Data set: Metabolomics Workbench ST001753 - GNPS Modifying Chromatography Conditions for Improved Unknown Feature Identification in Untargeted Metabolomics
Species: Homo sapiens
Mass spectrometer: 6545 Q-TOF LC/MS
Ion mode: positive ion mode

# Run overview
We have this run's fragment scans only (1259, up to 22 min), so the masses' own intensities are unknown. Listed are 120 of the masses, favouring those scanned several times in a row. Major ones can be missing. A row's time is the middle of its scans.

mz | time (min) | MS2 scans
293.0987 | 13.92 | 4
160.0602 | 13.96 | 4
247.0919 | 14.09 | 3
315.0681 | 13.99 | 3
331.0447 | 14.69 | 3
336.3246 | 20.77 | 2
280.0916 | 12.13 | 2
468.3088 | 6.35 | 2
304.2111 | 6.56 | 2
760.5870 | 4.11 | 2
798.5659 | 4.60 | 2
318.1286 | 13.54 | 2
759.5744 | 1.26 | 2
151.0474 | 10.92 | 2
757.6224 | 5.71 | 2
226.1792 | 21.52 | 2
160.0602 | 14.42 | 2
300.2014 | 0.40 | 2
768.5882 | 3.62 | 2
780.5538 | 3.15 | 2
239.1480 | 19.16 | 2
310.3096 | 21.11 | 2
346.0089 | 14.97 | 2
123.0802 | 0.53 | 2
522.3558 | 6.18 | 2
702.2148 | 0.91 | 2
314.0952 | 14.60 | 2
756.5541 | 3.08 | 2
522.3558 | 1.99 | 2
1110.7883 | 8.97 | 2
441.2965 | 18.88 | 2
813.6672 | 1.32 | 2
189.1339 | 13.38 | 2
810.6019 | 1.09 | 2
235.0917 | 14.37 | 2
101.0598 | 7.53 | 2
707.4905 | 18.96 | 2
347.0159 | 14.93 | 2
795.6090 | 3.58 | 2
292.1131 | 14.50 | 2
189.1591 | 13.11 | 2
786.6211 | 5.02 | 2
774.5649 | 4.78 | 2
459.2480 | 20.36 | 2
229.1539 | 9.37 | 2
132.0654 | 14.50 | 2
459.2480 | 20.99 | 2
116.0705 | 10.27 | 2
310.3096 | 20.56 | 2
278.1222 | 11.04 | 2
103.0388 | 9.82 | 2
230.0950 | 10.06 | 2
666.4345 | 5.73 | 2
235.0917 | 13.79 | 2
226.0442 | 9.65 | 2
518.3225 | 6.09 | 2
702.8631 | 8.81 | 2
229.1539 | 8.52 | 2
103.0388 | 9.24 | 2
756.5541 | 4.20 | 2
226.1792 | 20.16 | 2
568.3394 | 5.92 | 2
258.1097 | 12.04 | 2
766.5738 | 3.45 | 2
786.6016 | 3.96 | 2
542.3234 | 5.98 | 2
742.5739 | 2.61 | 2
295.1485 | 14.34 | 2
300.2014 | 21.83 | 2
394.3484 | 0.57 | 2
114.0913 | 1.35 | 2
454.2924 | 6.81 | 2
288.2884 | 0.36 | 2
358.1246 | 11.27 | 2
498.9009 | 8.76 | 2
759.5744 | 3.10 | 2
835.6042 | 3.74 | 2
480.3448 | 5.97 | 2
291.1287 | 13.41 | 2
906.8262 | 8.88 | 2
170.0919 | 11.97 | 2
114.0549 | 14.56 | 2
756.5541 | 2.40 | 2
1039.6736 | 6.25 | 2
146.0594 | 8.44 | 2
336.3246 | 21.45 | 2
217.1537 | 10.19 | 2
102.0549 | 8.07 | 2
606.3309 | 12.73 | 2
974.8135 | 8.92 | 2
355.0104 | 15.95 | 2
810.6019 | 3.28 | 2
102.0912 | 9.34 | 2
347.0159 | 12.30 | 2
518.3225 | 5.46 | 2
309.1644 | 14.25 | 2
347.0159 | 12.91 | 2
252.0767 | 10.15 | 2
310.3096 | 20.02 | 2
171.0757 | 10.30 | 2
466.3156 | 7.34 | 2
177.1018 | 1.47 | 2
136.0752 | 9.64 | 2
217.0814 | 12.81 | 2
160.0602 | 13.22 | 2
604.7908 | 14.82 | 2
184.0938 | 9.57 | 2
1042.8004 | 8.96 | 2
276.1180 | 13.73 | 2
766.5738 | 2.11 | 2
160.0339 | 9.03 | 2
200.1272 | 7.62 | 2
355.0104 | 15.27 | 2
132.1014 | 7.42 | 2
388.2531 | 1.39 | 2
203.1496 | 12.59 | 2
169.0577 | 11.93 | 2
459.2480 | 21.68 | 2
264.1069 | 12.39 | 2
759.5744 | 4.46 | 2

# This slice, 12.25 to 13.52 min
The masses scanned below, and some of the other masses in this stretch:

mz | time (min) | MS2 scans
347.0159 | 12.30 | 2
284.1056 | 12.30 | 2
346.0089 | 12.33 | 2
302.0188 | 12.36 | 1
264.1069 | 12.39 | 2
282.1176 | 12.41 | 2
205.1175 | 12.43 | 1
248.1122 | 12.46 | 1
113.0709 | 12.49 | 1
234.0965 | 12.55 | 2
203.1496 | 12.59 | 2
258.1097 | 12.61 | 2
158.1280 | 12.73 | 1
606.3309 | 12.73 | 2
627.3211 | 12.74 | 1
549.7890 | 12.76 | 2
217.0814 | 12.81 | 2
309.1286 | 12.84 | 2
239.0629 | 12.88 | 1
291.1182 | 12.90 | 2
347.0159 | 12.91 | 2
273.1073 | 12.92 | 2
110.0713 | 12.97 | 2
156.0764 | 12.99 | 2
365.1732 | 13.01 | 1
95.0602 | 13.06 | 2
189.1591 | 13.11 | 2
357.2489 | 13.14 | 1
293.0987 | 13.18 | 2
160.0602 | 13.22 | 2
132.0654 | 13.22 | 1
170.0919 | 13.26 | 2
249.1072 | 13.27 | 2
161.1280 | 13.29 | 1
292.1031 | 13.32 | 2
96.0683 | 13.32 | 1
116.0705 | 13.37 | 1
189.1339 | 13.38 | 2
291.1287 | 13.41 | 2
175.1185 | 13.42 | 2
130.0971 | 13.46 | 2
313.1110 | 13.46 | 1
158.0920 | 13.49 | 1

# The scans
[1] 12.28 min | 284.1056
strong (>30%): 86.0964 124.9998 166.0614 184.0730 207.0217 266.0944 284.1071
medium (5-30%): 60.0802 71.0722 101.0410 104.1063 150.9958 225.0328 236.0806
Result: Mass differences fit H2O to 266.0944, C3H9N to 225.0328. Small ions: 104.1063 C5H14NO+, 86.0964 C5H12N+, 60.0802 C3H10N+. Formula: undetermined. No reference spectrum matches.

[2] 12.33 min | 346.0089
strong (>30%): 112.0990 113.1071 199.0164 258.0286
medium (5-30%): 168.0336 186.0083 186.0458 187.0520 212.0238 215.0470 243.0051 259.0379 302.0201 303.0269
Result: Mass differences fit CO2 to 302.0201. Small ions: 113.1071 C6H13N2+. Formula: undetermined. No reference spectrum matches.

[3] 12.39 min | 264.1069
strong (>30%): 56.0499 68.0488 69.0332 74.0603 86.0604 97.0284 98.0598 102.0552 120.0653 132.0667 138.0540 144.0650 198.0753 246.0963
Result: Ion formula C10H18NO7+; adduct and structure open. (p = 0.99).
Fragment ions:
  56.0499 = C3H6N+
  68.0488 = C4H6N+
  69.0332 = C4H5O+
  74.0603 = C3H8NO+
  86.0604 = C4H8NO+
  97.0284 = C5H5O2+
  98.0598 = C5H8NO+
  102.0552 = C4H8NO2+
  120.0653 = C4H10NO3+
  138.0540 = C7H8NO2+
  144.0650 = C6H10NO3+
  198.0753 = C9H12NO4+
  246.0963 = C10H16NO6+

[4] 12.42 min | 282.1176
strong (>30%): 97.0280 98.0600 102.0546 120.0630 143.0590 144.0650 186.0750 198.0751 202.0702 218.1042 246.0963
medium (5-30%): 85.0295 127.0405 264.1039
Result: Likely formula C10H19NO8 ([M+H]+, ion C10H20NO8+). (p = 0.94).
Fragment ions:
  97.0280 = C5H5O2+
  98.0600 = C5H8NO+
  102.0546 = C4H8NO2+
  144.0650 = C6H10NO3+
  186.0750 = C8H12NO4+
  198.0751 = C9H12NO4+
  202.0702 = C8H12NO5+
  246.0963 = C10H16NO6+
Ranked candidates for C10H19NO8 [M+H]+:
  CC(O)C(NCC1(O)OCC(O)C(O)C1O)C(=O)O (9%)
  CC(O)C(NCC(=O)C(O)C(O)C(O)CO)C(=O)O (6%)
  CC(O)C(NC(C=O)C(O)C(O)C(O)CO)C(=O)O (in silico) (6%)
  N-(1-Deoxy-1-fructosyl)threonine, CC(O)C(NCC1(O)OC(CO)C(O)C1O)C(=O)O (4%)
  not listed (75%)

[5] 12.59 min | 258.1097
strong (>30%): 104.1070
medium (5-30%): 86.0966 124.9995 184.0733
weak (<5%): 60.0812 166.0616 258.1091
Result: Putatively Glycero-3-phosphocholine (C8H20NO6P, [M+H]+): C[N+](C)(C)CCOP(=O)([O-])OCC(O)CO. Compound class: Lipids and lipid-like molecules > Glycerophospholipids.
Fragment ions:
  60.0812 = C3H10N+
  86.0966 = C5H12N+
  104.1070 = C5H14NO+
  124.9995 = C2H6O4P+
  166.0616 = C5H13NO3P+
  184.0733 = C5H15NO4P+
  258.1091 = C8H21NO6P+ precursor

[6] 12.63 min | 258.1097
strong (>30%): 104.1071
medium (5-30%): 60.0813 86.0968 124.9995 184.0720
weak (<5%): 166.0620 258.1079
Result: Putatively Glycero-3-phosphocholine (C8H21NO6P, [M]+): C[N+](C)(C)CCOP(=O)(O)OCC(O)CO. (Lipids and lipid-like molecules / Glycerophospholipids).
Fragment ions:
  60.0813 = C3H10N+
  86.0968 = C5H12N+
  104.1071 = C5H14NO+
  124.9995 = C2H6O4P+
  184.0720 = C5H15NO4P+
  258.1079 = C8H21NO6P+ precursor

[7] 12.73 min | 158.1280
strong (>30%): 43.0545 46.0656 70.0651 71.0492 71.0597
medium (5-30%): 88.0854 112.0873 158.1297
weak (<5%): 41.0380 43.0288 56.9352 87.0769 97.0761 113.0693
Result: Likely formula C7H15N3O ([M+H]+, ion C7H16N3O+). (p = 0.83).
Fragment ions:
  41.0380 = C3H5+
  43.0545 = C3H7+
  46.0656 = C2H8N+
  70.0651 = C4H8N+
  71.0492 = C4H7O+
  71.0597 = C3H7N2+
  112.0873 = C5H10N3+
  158.1297 = C7H16N3O+ precursor

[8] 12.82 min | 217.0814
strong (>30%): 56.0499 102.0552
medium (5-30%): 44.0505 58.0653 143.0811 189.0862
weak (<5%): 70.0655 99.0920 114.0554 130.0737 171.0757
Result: Likely formula C8H12N2O5 ([M+H]+, ion C8H13N2O5+). (p = 0.96). Likely class: Carboxylic acids and derivatives.
Fragment ions:
  44.0505 = C2H6N+
  56.0499 = C3H6N+
  58.0653 = C3H8N+
  102.0552 = C4H8NO2+
  143.0811 = C6H11N2O2+
  189.0862 = C7H13N2O4+
Ranked candidates:
  2-[4-(carboxymethyl)-3-oxopiperazin-1-yl]acetic acid, O=C(O)CN1CCN(CC(=O)O)C(=O)C1 as [M+H]+ (39%)
  Ethylenediaminetriacetic acid, O=C(O)CNCCN(CC(=O)O)CC(=O)O as [M+H-H2O]+ (10%)
  not listed (51%)

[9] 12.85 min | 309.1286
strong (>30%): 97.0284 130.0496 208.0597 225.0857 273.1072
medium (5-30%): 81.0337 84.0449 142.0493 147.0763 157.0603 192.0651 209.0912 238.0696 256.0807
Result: Likely formula C11H20N2O8 ([M+H]+, ion C11H21N2O8+). (p = 0.99). Likely class: Carboxylic acids and derivatives.
Fragment ions:
  81.0337 = C5H5O+
  84.0449 = C4H6NO+
  97.0284 = C5H5O2+
  130.0496 = C5H8NO3+
  142.0493 = C6H8NO3+
  147.0763 = C5H11N2O3+
  157.0603 = C6H9N2O3+
  192.0651 = C10H10NO3+
  208.0597 = C10H10NO4+
  209.0912 = C10H13N2O3+
  225.0857 = C10H13N2O4+
  238.0696 = C11H12NO5+
  256.0807 = C11H14NO6+
  273.1072 = C11H17N2O6+
Ranked candidates for C11H20N2O8 [M+H]+:
  NC(=O)CCC(NCC(=O)C(O)C(O)C(O)CO)C(=O)O (45%)
  NC(=O)CCC(NC(C=O)C(O)C(O)C(O)CO)C(=O)O (in silico) (3%)
  not listed (52%)

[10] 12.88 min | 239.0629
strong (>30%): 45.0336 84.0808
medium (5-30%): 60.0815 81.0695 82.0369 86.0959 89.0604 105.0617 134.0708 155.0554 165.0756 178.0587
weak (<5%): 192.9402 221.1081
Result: Comes out with scan 8, and together they fit one molecule, C8H12N2O5, as [M+H]+ there and [M+Na]+ here. So this ion is probably C8H12N2NaO5+.
Fragment ions:
  45.0336 = C2H5O+
  60.0815 = C3H10N+
  81.0695 = C6H9+
  84.0808 = C5H10N+
  86.0959 = C5H12N+
  89.0604 = C4H9O2+

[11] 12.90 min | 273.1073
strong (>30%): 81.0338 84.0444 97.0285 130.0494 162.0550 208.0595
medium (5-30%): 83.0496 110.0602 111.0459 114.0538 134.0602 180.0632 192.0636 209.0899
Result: Comes out with scan 9, and together they fit one molecule, C11H20N2O8, as [M+H]+ there and [M+H-2H2O]+ here. The ion is then C11H17N2O6+.
Fragment ions:
  81.0338 = C5H5O+
  83.0496 = C5H7O+
  84.0444 = C4H6NO+
  97.0285 = C5H5O2+
  110.0602 = C6H8NO+
  130.0494 = C5H8NO3+
  134.0602 = C8H8NO+
  162.0550 = C9H8NO2+
  208.0595 = C10H10NO4+

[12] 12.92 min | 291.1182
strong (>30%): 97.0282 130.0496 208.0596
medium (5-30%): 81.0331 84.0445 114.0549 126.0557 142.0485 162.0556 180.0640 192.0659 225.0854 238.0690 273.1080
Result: Appears at about the same time as scan 9, and together they fit one molecule, C11H20N2O8, as [M+H]+ there and [M+H-H2O]+ here. That would make the ion C11H19N2O7+.
Fragment ions:
  81.0331 = C5H5O+
  84.0445 = C4H6NO+
  97.0282 = C5H5O2+
  114.0549 = C5H8NO2+
  126.0557 = C6H8NO2+
  130.0496 = C5H8NO3+
  162.0556 = C9H8NO2+
  192.0659 = C10H10NO3+
  208.0596 = C10H10NO4+
  225.0854 = C10H13N2O4+
  273.1080 = C11H17N2O6+
Ranked candidates:
  Chrysopine, NC(=O)CCC1NCC2(OCC(O)C(O)C2O)OC1=O as [M+H]+ (25%)
  NC(=O)CCC(NCC(=O)C(O)C(O)C(O)CO)C(=O)O as [M+H-H2O]+ (21%)
  not listed (54%)

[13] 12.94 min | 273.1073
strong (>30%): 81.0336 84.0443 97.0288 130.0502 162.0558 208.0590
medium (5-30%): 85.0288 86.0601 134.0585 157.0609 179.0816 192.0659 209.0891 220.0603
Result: Comes out with scan 9, and the two masses fit one molecule, C11H20N2O8, as [M+H]+ there and [M+H-2H2O]+ here. The ion is then C11H17N2O6+.
Fragment ions:
  81.0336 = C5H5O+
  84.0443 = C4H6NO+
  85.0288 = C4H5O2+
  86.0601 = C4H8NO+
  97.0288 = C5H5O2+
  130.0502 = C5H8NO3+
  157.0609 = C6H9N2O3+
  162.0558 = C9H8NO2+
  179.0816 = C9H11N2O2+
  192.0659 = C10H10NO3+
  208.0590 = C10H10NO4+
  220.0603 = C11H10NO4+

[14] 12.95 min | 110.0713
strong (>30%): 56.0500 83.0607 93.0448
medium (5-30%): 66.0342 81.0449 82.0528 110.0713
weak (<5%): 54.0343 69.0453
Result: Ion formula C5H8N3+; adduct and structure open. (p = 1.00).
Fragment ions:
  56.0500 = C3H6N+
  66.0342 = C4H4N+
  69.0453 = C3H5N2+
  81.0449 = C4H5N2+
  83.0607 = C4H7N2+
  93.0448 = C5H5N2+
  110.0713 = C5H8N3+ precursor

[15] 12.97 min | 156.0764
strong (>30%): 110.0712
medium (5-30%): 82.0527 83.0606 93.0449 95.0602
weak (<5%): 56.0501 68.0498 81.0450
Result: C6H9N3O2, seen as [M+H]+. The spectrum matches histidine, NC(Cc1cnc[nH]1)C(=O)O (MSI level 2). No standard was run, so an isomer is possible. (Carboxylic acids and derivatives).
Fragment ions:
  56.0501 = C3H6N+
  68.0498 = C4H6N+
  81.0450 = C4H5N2+
  83.0606 = C4H7N2+
  93.0449 = C5H5N2+
  95.0602 = C5H7N2+
  110.0712 = C5H8N3+ histidine immonium

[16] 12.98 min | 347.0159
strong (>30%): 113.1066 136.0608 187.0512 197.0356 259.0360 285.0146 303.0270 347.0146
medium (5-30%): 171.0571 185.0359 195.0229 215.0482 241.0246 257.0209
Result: Mass differences fit CO2 to 303.0270. Small ions: 113.1066 C6H13N2+. Formula: undetermined. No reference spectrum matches.

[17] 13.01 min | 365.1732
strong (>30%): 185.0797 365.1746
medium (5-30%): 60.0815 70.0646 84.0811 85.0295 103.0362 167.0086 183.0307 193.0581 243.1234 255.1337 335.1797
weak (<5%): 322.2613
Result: Small ions: 84.0811 C5H10N+, 70.0646 C4H8N+, 60.0815 C3H10N+. Formula: undetermined. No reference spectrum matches.

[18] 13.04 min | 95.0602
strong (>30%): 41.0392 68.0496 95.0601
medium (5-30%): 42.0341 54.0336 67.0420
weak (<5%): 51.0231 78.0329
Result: Likely formula C5H6N2 ([M+H]+, ion C5H7N2+). (p = 0.99).
Fragment ions:
  41.0392 = C3H5+
  42.0341 = C2H4N+
  51.0231 = C4H3+
  54.0336 = C3H4N+
  68.0496 = C4H6N+
  95.0601 = C5H7N2+ precursor

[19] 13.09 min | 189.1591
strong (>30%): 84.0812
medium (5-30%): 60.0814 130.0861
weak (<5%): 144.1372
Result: [M+H]+ of Nepsilon,nepsilon,nepsilon-trimethyllysine (C9H20N2O2); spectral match. C[N+](C)(C)CCCCC(N)C(=O)[O-] A positional isomer or stereoisomer could give the same spectrum. Belongs to Organic acids and derivatives / Carboxylic acids and derivatives.
Fragment ions:
  60.0814 = C3H10N+ protonated trimethylamine
  84.0812 = C5H10N+
  130.0861 = C6H12NO2+
  144.1372 = C8H18NO+

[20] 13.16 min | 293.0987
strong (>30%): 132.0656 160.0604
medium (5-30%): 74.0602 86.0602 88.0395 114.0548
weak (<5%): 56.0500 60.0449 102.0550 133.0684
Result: EDTA, C10H16N2O8, [M+H]+, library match (level 2). SMILES OC(=O)CN(CCN(CC(=O)O)CC(=O)O)CC(=O)O Stereochemistry is not determined. Class: Carboxylic acids and derivatives.
Fragment ions:
  56.0500 = C3H6N+
  60.0449 = C2H6NO+
  74.0602 = C3H8NO+
  86.0602 = C4H8NO+
  88.0395 = C3H6NO2+
  102.0550 = C4H8NO2+
  114.0548 = C5H8NO2+
  132.0656 = C5H10NO3+
  160.0604 = C6H10NO4+

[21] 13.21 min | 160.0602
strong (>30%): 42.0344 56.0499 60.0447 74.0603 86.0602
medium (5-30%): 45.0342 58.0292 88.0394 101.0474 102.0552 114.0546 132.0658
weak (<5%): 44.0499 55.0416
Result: Ion formula C6H10NO4+; adduct and structure open. (p = 0.99). Likely class: Carboxylic acids and derivatives.
Fragment ions:
  42.0344 = C2H4N+
  44.0499 = C2H6N+
  45.0342 = C2H5O+
  56.0499 = C3H6N+
  58.0292 = C2H4NO+
  60.0447 = C2H6NO+
  74.0603 = C3H8NO+
  86.0602 = C4H8NO+
  88.0394 = C3H6NO2+
  102.0552 = C4H8NO2+
  114.0546 = C5H8NO2+
  132.0658 = C5H10NO3+

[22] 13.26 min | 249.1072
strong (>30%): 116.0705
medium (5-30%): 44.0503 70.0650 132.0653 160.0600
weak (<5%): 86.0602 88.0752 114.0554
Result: [M+H]+ of C9H16N2O6; a weak lead is 2-[2-[bis(carboxymethyl)amino]ethyl-methylamino]acetic acid, CN(CCN(CC(=O)O)CC(=O)O)CC(=O)O or something close to it. (p = 0.51). Likely class: Carboxylic acids and derivatives.
Fragment ions:
  44.0503 = C2H6N+
  70.0650 = C4H8N+
  86.0602 = C4H8NO+
  88.0752 = C4H10NO+
  116.0705 = C5H10NO2+
  132.0653 = C5H10NO3+
  160.0600 = C6H10NO4+
Ranked candidates for C9H16N2O6 [M+H]+:
  2-[2-[bis(carboxymethyl)amino]ethyl-methylamino]acetic acid, CN(CCN(CC(=O)O)CC(=O)O)CC(=O)O (36%)
  CC(NCCN(CC(=O)O)CC(=O)O)C(=O)O (in silico) (6%)
  not listed (58%)

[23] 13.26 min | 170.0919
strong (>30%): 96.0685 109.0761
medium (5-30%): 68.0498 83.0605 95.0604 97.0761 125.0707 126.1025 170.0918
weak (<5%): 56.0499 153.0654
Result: Neutral formula C7H11N3O2 ([M+H]+); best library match 3-methylhistidine, SMILES Cn1cncc1CC(N)C(=O)O. Alternative with the same formula: 1-Methyl-L-histidine (Cn1cnc(CC(N)C(=O)O)c1). (Organic acids and derivatives / Carboxylic acids and derivatives).
Fragment ions:
  68.0498 = C4H6N+
  83.0605 = C4H7N2+
  95.0604 = C5H7N2+
  97.0761 = C5H9N2+
  109.0761 = C6H9N2+
  125.0707 = C6H9N2O+
  126.1025 = C6H12N3+
  153.0654 = C7H9N2O2+
  170.0918 = C7H12N3O2+ precursor

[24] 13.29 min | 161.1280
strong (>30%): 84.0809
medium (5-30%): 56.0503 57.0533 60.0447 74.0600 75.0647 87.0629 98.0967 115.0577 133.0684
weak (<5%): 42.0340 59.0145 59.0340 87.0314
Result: Ion formula C7H17N2O2+; adduct and structure open. (p = 1.00). Likely class: Carboxylic acids and derivatives.
Fragment ions:
  42.0340 = C2H4N+
  56.0503 = C3H6N+
  60.0447 = C2H6NO+
  74.0600 = C3H8NO+
  84.0809 = C5H10N+
  98.0967 = C6H12N+

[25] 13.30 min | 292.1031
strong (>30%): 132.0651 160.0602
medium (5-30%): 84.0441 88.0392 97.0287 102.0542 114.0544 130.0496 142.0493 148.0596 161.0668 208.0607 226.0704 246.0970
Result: Ion formula C11H18NO8+; adduct and structure open. (p = 1.00). Likely class: Carboxylic acids and derivatives.
Fragment ions:
  84.0441 = C4H6NO+
  88.0392 = C3H6NO2+
  97.0287 = C5H5O2+
  102.0542 = C4H8NO2+
  114.0544 = C5H8NO2+
  130.0496 = C5H8NO3+
  132.0651 = C5H10NO3+
  142.0493 = C6H8NO3+
  148.0596 = C5H10NO4+
  160.0602 = C6H10NO4+
  208.0607 = C10H10NO4+
  226.0704 = C10H12NO5+
  246.0970 = C10H16NO6+

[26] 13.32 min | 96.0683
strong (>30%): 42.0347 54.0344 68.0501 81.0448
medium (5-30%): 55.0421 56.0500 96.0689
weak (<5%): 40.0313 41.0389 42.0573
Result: Small ions: 81.0448 C4H5N2+, 68.0501 C4H6N+, 56.0500 C3H6N+, 54.0344 C3H4N+, 42.0347 C2H4N+. Formula: undetermined. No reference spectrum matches.

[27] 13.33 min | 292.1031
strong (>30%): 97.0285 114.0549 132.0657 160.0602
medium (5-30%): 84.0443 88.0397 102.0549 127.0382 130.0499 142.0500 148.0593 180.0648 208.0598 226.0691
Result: Ion formula C11H18NO8+; adduct and structure open. (p = 1.00). Likely class: Carboxylic acids and derivatives.
Fragment ions:
  84.0443 = C4H6NO+
  88.0397 = C3H6NO2+
  97.0285 = C5H5O2+
  102.0549 = C4H8NO2+
  114.0549 = C5H8NO2+
  127.0382 = C6H7O3+
  130.0499 = C5H8NO3+
  132.0657 = C5H10NO3+
  142.0500 = C6H8NO3+
  160.0602 = C6H10NO4+
  180.0648 = C9H10NO3+
  208.0598 = C10H10NO4+

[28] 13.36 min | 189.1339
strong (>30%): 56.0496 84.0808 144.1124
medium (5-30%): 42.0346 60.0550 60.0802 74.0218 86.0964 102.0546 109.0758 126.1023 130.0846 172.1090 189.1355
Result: C7H16N4O2, [M+H]+: Homoarginine or an isomer (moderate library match). OC(=O)C(N)CCCCN=C(N)N. Compound class: Carboxylic acids and derivatives.
Fragment ions:
  42.0346 = C2H4N+
  56.0496 = C3H6N+
  84.0808 = C5H10N+
  86.0964 = C5H12N+
  109.0758 = C6H9N2+
  126.1023 = C6H12N3+
  144.1124 = C6H14N3O+
  172.1090 = C7H14N3O2+
  189.1355 = C7H17N4O2+ precursor

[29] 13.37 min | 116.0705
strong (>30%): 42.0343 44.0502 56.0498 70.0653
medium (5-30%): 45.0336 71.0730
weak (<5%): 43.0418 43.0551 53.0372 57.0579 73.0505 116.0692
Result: Ion formula C5H10NO2+; adduct and structure open. May be an in-source fragment. (p = 1.00).
Fragment ions:
  42.0343 = C2H4N+
  44.0502 = C2H6N+
  45.0336 = C2H5O+
  56.0498 = C3H6N+
  70.0653 = C4H8N+
  116.0692 = C5H10NO2+ precursor

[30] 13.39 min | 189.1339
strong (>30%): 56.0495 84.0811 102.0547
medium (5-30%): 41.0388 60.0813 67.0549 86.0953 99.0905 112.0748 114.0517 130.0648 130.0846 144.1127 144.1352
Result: Ion formula C7H17N4O2+; adduct and structure open. (p = 1.00). Likely class: Carboxylic acids and derivatives.
Fragment ions:
  41.0388 = C3H5+
  56.0495 = C3H6N+
  60.0813 = C3H10N+
  67.0549 = C5H7+
  84.0811 = C5H10N+
  102.0547 = C4H8NO2+
  112.0748 = C6H10NO+
  144.1127 = C6H14N3O+

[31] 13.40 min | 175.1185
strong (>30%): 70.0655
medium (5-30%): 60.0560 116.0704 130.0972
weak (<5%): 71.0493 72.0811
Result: [M+H]+ of Arginine (C6H14N4O2); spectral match. N=C(N)NCCCC(N)C(=O)O. (Carboxylic acids and derivatives).
Fragment ions:
  70.0655 = C4H8N+
  71.0493 = C4H7O+
  72.0811 = C4H10N+
  116.0704 = C5H10NO2+
  130.0972 = C5H12N3O+

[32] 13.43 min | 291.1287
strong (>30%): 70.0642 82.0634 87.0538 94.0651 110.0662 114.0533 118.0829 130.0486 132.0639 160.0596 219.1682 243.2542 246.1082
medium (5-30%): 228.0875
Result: Likely formula C10H18N4O6 ([M+H]+, ion C10H19N4O6+). (p = 0.90). Likely class: Carboxylic acids and derivatives. This scan alone may not settle the call.
Fragment ions:
  70.0642 = C4H8N+
  94.0651 = C6H8N+
  160.0596 = C6H10NO4+
  246.1082 = C9H16N3O5+
Ranked candidates for C10H18N4O6 [M+H]+:
  NC(=O)CN(CCN(CC(=O)O)CC(=O)O)CC(N)=O (47%)
  NC(=O)CN(CCN(CC(N)=O)CC(=O)O)CC(=O)O (14%)
  NC(=O)CN(CCN(CNC=O)CC(=O)O)COC=O (4%)
  not listed (35%)

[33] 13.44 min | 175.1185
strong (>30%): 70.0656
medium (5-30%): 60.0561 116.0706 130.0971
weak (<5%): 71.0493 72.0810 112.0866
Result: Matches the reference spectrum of Arginine. Formula C6H14N4O2, ion [M+H]+, structure N=C(N)NCCCC(N)C(=O)O. No standard was run, so an isomer is possible. Belongs to Carboxylic acids and derivatives.
Fragment ions:
  70.0656 = C4H8N+
  71.0493 = C4H7O+
  72.0810 = C4H10N+
  112.0866 = C5H10N3+
  116.0706 = C5H10NO2+
  130.0971 = C5H12N3O+

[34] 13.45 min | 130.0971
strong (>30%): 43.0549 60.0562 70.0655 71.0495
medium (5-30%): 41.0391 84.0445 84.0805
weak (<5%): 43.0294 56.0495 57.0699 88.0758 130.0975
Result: Ion formula C5H12N3O+; adduct and structure open. May be an in-source fragment. (p = 0.99).
Fragment ions:
  41.0391 = C3H5+
  43.0549 = C3H7+
  70.0655 = C4H8N+
  71.0495 = C4H7O+
  84.0445 = C4H6NO+
  130.0975 = C5H12N3O+ precursor

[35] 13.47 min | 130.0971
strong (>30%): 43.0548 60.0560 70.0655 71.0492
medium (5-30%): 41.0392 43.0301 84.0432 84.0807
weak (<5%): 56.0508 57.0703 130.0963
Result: Likely formula C5H11N3O ([M+H]+, ion C5H12N3O+). (p = 0.95).
Fragment ions:
  41.0392 = C3H5+
  43.0548 = C3H7+
  57.0703 = C4H9+
  70.0655 = C4H8N+
  71.0492 = C4H7O+
  130.0963 = C5H12N3O+ precursor
Ranked candidates:
  4-guanidinobutanal, N=C(N)NCCCC=O as [M+H]+ (34%)
  1-(diaminomethylidene)pyrrolidin-1-ium-2-ol, NC(N)=[N+]1CCCC1O as [M+H]+ (11%)
  not listed (55%)

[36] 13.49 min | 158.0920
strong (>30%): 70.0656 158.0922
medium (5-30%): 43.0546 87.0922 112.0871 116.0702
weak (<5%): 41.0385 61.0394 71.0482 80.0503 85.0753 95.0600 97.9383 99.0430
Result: Likely formula C6H11N3O2 ([M+H]+, ion C6H12N3O2+). (p = 0.95). Likely class: Carboxylic acids and derivatives.
Fragment ions:
  43.0546 = C3H7+
  70.0656 = C4H8N+
  85.0753 = C4H9N2+
  87.0922 = C4H11N2+
  112.0871 = C5H10N3+
  116.0702 = C5H10NO2+
  158.0922 = C6H12N3O2+ precursor
Ranked candidates for C6H11N3O2 [M+H]+:
  2-amino-5-(cyanoamino)pentanoic acid, N#CNCCCC(N)C(=O)O (30%)
  NC1=NCCCC(C(=O)O)N1 (23%)
  2-amino-2-(propyliminomethylimino)acetic acid, CCCN=CN=C(N)C(=O)O (4%)
  not listed (43%)

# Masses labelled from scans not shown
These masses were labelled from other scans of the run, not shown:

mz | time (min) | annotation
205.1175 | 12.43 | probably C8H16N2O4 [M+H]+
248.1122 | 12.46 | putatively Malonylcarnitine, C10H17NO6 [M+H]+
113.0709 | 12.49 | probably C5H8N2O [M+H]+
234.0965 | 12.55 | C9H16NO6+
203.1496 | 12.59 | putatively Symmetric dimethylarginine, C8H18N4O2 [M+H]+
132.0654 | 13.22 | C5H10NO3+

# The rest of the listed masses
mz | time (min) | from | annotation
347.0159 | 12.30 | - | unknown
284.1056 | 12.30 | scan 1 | unknown
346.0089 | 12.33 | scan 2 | unknown
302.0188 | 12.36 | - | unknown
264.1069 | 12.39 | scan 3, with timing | probably [M+H-H2O]+ of the molecule that gives 282.1176 (C10H19NO8)
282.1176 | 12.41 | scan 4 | probably C10H19NO8 [M+H]+
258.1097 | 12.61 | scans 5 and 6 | putatively Glycero-3-phosphocholine, C8H20NO6P [M+H]+
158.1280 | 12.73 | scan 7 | probably C7H15N3O [M+H]+
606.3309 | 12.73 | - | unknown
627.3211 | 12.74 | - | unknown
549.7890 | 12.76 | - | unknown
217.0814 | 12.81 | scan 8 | probably C8H12N2O5 [M+H]+
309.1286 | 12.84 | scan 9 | probably C11H20N2O8 [M+H]+
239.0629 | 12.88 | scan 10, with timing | probably [M+Na]+ of the molecule that gives 217.0814 (C8H12N2O5)
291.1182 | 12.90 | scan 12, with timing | probably [M+H-H2O]+ of the molecule that gives 309.1286 (C11H20N2O8)
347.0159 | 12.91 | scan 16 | unknown
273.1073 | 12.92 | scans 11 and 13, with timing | probably [M+H-2H2O]+ of the molecule that gives 309.1286 (C11H20N2O8)
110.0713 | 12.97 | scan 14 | C5H8N3+
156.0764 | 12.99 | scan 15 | putatively histidine, C6H9N3O2 [M+H]+
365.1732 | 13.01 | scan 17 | unknown
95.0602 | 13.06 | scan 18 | probably C5H6N2 [M+H]+
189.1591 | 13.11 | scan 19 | putatively Nepsilon,nepsilon,nepsilon-trimethyllysine, C9H20N2O2 [M+H]+
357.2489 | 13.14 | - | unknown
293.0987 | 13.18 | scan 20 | putatively EDTA, C10H16N2O8 [M+H]+, usually a lab contaminant
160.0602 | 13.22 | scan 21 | C6H10NO4+
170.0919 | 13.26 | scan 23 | putatively 3-methylhistidine or an isomer, C7H11N3O2 [M+H]+
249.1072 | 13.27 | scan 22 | tentatively 2-[2-[bis(carboxymethyl)amino]ethyl-methylamino]acetic acid or an isomer, C9H16N2O6 [M+H]+, usually a lab contaminant
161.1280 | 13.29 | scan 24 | C7H17N2O2+
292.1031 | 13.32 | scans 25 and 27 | C11H18NO8+
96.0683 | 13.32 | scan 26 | unknown
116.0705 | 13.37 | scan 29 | C5H10NO2+
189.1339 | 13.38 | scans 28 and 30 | tentatively Homoarginine or an isomer, C7H16N4O2 [M+H]+
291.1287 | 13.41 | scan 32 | probably C10H18N4O6 [M+H]+
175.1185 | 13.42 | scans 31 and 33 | putatively Arginine, C6H14N4O2 [M+H]+
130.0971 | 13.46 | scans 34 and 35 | probably C5H11N3O [M+H]+
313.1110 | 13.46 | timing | probably [M+Na]+ of the molecule that gives 291.1287 (C10H18N4O6)
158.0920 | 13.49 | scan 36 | probably C6H11N3O2 [M+H]+

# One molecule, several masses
- At 12.41 min, 2 masses probably come from one molecule, C10H19NO8: 282.1176 [M+H]+ and 264.1069 [M+H-H2O]+.
- At 12.81 min, 2 masses probably come from one molecule, C8H12N2O5: 217.0814 [M+H]+ and 239.0629 [M+Na]+.
- At 12.84 min, 3 masses probably come from one molecule, C11H20N2O8: 309.1286 [M+H]+, 291.1182 [M+H-H2O]+ and 273.1073 [M+H-2H2O]+.
- At 13.41 min, 2 masses probably come from one molecule, C10H18N4O6: 291.1287 [M+H]+ and 313.1110 [M+Na]+.